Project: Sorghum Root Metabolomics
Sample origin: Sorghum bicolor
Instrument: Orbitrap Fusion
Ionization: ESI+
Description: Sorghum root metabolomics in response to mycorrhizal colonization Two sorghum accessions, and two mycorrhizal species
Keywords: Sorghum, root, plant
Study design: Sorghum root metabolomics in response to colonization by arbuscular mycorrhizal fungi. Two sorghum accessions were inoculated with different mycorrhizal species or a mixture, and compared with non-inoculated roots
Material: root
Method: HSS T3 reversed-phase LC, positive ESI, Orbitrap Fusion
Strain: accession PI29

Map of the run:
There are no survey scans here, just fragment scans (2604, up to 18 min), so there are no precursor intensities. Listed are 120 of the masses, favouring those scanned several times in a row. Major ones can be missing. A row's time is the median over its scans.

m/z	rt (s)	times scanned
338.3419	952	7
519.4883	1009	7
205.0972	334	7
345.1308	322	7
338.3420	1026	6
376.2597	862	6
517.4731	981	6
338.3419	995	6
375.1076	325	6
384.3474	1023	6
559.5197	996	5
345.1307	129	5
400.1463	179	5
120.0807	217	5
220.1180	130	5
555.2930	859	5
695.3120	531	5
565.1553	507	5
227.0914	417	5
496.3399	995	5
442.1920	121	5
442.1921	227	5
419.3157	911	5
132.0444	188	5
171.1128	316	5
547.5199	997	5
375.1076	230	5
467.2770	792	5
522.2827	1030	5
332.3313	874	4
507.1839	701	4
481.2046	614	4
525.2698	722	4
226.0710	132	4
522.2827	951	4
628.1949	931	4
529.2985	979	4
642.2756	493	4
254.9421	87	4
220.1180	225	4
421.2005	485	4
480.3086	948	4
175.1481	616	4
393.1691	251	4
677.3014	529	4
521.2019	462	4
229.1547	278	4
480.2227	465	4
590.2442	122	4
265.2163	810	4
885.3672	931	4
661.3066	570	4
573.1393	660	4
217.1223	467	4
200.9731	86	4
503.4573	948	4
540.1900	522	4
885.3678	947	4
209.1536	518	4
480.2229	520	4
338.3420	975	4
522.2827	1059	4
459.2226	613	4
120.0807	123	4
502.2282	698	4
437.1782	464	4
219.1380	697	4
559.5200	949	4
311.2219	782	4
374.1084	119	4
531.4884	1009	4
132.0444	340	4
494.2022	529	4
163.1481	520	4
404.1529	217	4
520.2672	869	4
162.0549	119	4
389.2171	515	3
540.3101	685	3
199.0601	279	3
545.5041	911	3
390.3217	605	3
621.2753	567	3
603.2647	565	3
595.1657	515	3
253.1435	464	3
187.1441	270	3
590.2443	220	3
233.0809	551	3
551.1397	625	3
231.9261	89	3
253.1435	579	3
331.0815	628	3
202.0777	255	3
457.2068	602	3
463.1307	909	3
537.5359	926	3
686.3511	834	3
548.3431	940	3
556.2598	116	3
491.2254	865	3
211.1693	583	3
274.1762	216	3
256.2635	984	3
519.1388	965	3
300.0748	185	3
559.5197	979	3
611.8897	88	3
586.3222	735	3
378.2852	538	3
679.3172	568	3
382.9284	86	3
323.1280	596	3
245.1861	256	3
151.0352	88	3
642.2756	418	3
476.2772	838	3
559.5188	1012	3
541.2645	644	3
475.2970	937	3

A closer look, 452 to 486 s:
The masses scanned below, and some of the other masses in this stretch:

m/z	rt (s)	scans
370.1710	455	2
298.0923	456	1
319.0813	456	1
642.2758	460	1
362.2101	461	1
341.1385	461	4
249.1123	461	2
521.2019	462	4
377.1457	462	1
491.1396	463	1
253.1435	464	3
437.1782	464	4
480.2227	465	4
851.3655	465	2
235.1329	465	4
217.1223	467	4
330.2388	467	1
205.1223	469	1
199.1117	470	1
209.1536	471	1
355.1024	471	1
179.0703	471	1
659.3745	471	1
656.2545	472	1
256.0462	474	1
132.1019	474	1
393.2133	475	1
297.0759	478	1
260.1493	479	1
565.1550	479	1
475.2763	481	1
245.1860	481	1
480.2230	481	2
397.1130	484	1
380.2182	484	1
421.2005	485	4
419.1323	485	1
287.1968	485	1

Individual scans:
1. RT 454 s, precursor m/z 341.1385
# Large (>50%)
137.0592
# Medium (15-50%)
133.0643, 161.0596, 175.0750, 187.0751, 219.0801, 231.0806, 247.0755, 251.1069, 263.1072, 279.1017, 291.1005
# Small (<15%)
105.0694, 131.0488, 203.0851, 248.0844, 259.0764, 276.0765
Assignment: Composition C20H21O5+; not identified further.
Possible structures for C20H22O6 [M+H-H2O]+ (probability):
- Dehydrodiconiferyl alcohol, COc1cc(C2Oc3c(OC)cc(C=CCO)cc3C2CO)ccc1O 9%
- COc1cc(C2Oc3cc(C=CCO)cc(OC)c3C2CO)ccc1O 3%
- not listed 88%

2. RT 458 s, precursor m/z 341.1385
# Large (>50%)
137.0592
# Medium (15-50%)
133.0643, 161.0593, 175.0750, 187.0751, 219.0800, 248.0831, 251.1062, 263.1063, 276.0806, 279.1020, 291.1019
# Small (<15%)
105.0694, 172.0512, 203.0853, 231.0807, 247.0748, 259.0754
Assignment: Composition C20H21O5+; not identified further.

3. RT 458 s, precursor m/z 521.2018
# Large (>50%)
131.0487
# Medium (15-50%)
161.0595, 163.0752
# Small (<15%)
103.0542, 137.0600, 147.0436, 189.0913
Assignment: Composition C26H33O11+; not identified further.

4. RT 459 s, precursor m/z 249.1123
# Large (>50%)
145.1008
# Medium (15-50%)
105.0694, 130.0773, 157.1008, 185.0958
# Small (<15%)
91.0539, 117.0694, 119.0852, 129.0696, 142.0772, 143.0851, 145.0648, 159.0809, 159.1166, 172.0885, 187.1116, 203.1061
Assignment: Ion C14H17O4+, likely [M+H]+ of C14H16O4; structure open.

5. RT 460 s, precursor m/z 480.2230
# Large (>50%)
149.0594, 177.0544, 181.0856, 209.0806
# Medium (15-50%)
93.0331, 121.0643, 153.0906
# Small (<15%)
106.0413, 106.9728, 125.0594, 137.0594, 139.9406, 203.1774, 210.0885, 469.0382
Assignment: Composition C24H34NO9+; not identified further.

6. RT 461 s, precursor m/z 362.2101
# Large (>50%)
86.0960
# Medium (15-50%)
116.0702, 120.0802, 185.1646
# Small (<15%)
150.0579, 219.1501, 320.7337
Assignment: Tentatively Leu-Val-Met, CSCCC(NC(=O)C(NC(=O)C(N)CC(C)C)C(C)C)C(=O)O or a related isomer (C16H31N3O4S, [M+H]+).

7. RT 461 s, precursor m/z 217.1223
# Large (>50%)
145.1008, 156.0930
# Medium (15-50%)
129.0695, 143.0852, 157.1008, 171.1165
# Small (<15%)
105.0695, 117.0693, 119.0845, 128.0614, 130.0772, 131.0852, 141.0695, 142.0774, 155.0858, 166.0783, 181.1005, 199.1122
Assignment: Composition C14H17O2+; not identified further.

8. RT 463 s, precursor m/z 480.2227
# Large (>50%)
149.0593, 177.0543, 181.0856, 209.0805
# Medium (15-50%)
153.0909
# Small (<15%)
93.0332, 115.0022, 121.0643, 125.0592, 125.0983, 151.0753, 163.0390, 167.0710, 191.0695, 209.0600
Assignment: Ion C24H34NO9+, likely [M+NH4]+ of C24H30O9; structure open.

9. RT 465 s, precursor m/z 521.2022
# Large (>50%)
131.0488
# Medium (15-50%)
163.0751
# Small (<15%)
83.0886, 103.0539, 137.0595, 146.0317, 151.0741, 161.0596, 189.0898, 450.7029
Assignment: Composition C26H33O11+; not identified further.

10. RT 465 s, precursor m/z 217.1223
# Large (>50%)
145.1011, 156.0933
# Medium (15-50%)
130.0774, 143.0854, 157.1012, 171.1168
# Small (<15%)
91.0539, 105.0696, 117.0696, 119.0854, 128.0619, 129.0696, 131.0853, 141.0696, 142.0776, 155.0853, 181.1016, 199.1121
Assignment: Composition C14H17O2+; not identified further.

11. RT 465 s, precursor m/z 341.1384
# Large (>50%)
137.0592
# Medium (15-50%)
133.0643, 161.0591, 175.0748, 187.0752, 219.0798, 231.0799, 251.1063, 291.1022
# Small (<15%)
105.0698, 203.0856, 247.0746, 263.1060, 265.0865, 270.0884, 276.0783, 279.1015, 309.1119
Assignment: Composition C20H21O5+; not identified further.

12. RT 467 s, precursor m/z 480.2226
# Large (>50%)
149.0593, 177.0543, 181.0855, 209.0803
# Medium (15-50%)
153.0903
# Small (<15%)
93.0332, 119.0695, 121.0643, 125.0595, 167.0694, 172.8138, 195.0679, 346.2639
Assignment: Ion C24H34NO9+, likely [M+NH4]+ of C24H30O9; structure open.

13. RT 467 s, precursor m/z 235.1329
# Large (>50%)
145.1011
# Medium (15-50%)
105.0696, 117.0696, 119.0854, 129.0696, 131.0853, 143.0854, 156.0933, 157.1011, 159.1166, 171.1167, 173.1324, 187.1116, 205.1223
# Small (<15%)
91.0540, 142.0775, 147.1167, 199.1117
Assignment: Ion C14H19O3+, likely [M+H]+ of C14H18O3; structure open.
Possible structures for C14H18O3 [M+H]+ (probability):
- Pterosin G, Cc1cc2c(c(C)c1CCO)C(=O)C(CO)C2 11%
- CC1=CC2CC(C)(C)C(O)C2C2=C1COC2=O 4%
- not listed 85%

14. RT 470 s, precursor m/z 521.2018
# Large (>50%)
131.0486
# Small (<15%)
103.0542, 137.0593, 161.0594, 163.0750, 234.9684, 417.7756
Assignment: Composition C26H33O11+; not identified further.

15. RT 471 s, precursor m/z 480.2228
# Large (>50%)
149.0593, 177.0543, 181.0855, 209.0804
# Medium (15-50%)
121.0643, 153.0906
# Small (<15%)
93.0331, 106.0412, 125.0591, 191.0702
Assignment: Composition C24H34NO9+; not identified further.

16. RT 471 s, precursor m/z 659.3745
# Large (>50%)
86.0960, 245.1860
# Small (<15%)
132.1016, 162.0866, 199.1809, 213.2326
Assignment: Low-mass fragments fit 132.1016 C6H14NO2+, 86.0960 C5H12N+. Often a marker: 86.0960 (leucine or isoleucine immonium); isomers are possible. No formula scored well. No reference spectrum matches.

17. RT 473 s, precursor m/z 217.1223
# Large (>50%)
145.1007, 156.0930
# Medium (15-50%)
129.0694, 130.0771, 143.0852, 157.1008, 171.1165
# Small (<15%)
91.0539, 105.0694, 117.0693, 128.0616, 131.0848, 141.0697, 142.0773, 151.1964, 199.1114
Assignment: Composition C14H17O2+; not identified further.

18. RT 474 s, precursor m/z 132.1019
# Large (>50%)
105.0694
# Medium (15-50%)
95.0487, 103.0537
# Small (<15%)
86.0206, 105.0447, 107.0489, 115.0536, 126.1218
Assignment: Composition C6H14NO2+; not identified further. Some main peaks are unassigned, so the spectrum may be mixed.

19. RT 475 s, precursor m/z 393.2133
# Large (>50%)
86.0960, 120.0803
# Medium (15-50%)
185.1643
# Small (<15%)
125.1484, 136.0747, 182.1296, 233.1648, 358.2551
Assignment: Tentatively Leu-Phe-Asn, CC(C)CC(N)C(=O)NC(Cc1ccccc1)C(=O)NC(CC(N)=O)C(=O)O or a related isomer (C19H28N4O5, [M+H]+).
Possible structures for C19H28N4O5 [M+H]+ (probability):
- Leu-Phe-Asn, CC(C)CC(N)C(=O)NC(Cc1ccccc1)C(=O)NC(CC(N)=O)C(=O)O 7%
- Ile-Phe-Asn, CCC(C)C(N)C(=O)NC(Cc1ccccc1)C(=O)NC(CC(N)=O)C(=O)O 4%
- not listed 89%

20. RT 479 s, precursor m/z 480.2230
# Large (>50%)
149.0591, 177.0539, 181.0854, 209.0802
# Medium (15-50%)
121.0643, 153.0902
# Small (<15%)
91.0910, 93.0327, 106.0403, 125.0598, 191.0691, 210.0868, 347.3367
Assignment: Ion C24H34NO9+, likely [M+NH4]+ of C24H30O9; structure open.

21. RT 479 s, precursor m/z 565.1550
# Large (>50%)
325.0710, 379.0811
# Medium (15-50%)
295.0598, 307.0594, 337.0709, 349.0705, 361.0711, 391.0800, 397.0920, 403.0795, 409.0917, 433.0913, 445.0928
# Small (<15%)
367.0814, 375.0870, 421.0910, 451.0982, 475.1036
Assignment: Composition C26H29O14+; not identified further.

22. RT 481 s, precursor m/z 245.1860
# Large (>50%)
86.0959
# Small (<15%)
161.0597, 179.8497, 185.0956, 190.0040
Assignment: Ion C12H25N2O3+, likely [M+H]+ of C12H24N2O3; structure open.

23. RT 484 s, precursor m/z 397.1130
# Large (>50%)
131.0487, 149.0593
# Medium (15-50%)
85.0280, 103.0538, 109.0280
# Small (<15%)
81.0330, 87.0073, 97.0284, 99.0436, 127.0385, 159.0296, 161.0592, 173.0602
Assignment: Ion C18H21O10+, likely [M+H]+ of C18H20O10; structure open.
Possible structures for C18H20O10 [M+H]+ (probability):
- O=C(O)CC(=O)OCC1OC(OC(=O)C=Cc2ccccc2)C(O)C(O)C1O (in silico) 17%
- not listed 83%

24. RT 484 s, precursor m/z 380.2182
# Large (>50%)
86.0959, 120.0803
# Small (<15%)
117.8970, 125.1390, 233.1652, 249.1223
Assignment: Ion C19H30N3O5+, likely [M+H]+ of C19H29N3O5; structure open. Likely class: Polypeptides.
Possible structures for C19H29N3O5 [M+H]+ (probability):
- Ile-Phe-Thr, CCC(C)C(N)C(=O)NC(Cc1ccccc1)C(=O)NC(C(=O)O)C(C)O 22%
- Leu-Phe-Thr, CC(C)CC(N)C(=O)NC(Cc1ccccc1)C(=O)NC(C(=O)O)C(C)O 19%
- not listed 59%

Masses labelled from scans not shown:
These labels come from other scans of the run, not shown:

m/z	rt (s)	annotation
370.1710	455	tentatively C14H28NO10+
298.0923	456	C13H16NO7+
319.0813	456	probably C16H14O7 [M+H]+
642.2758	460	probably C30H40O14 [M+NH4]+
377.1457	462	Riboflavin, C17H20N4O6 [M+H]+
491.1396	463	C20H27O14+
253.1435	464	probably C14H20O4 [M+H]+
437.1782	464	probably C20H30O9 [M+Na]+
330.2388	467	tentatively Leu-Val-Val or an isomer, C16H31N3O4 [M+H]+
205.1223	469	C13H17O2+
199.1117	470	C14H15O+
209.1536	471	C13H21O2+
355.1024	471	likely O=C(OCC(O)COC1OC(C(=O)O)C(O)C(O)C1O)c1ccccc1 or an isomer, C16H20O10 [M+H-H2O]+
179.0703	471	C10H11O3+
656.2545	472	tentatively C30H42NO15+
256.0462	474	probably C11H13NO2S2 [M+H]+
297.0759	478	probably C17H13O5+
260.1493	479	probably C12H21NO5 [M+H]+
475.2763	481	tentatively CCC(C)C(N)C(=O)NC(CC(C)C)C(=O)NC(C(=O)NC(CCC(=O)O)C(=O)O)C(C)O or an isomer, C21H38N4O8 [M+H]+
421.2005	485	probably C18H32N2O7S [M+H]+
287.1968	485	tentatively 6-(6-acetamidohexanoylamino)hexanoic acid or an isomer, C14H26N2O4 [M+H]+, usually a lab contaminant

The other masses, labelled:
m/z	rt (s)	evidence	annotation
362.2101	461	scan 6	tentatively Leu-Val-Met or an isomer, C16H31N3O4S [M+H]+
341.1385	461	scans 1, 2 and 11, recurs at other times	C20H21O5+ (perhaps background, or a peak's tail)
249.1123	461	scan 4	probably C14H16O4 [M+H]+
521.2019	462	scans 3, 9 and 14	C26H33O11+
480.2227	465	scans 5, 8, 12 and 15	probably C24H30O9 [M+NH4]+
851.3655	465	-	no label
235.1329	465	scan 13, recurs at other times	probably C14H18O3 [M+H]+ (perhaps background, or a peak's tail)
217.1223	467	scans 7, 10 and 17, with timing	probably [M+H-2H2O]+ of the molecule that gives 253.1435 (C14H20O4)
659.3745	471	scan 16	no label
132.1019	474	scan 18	probably C6H14NO2+ (the spectrum may be mixed)
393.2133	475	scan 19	tentatively Leu-Phe-Asn or an isomer, C19H28N4O5 [M+H]+
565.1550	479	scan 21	probably C26H29O14+
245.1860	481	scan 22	probably C12H24N2O3 [M+H]+
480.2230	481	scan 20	probably C24H30O9 [M+NH4]+
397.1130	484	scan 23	probably C18H20O10 [M+H]+
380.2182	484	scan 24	probably C19H29N3O5 [M+H]+
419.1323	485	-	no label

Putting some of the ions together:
- At 464 s, 2 masses probably come from one molecule, C14H20O4: 253.1435 [M+H]+ and 217.1223 [M+H-2H2O]+.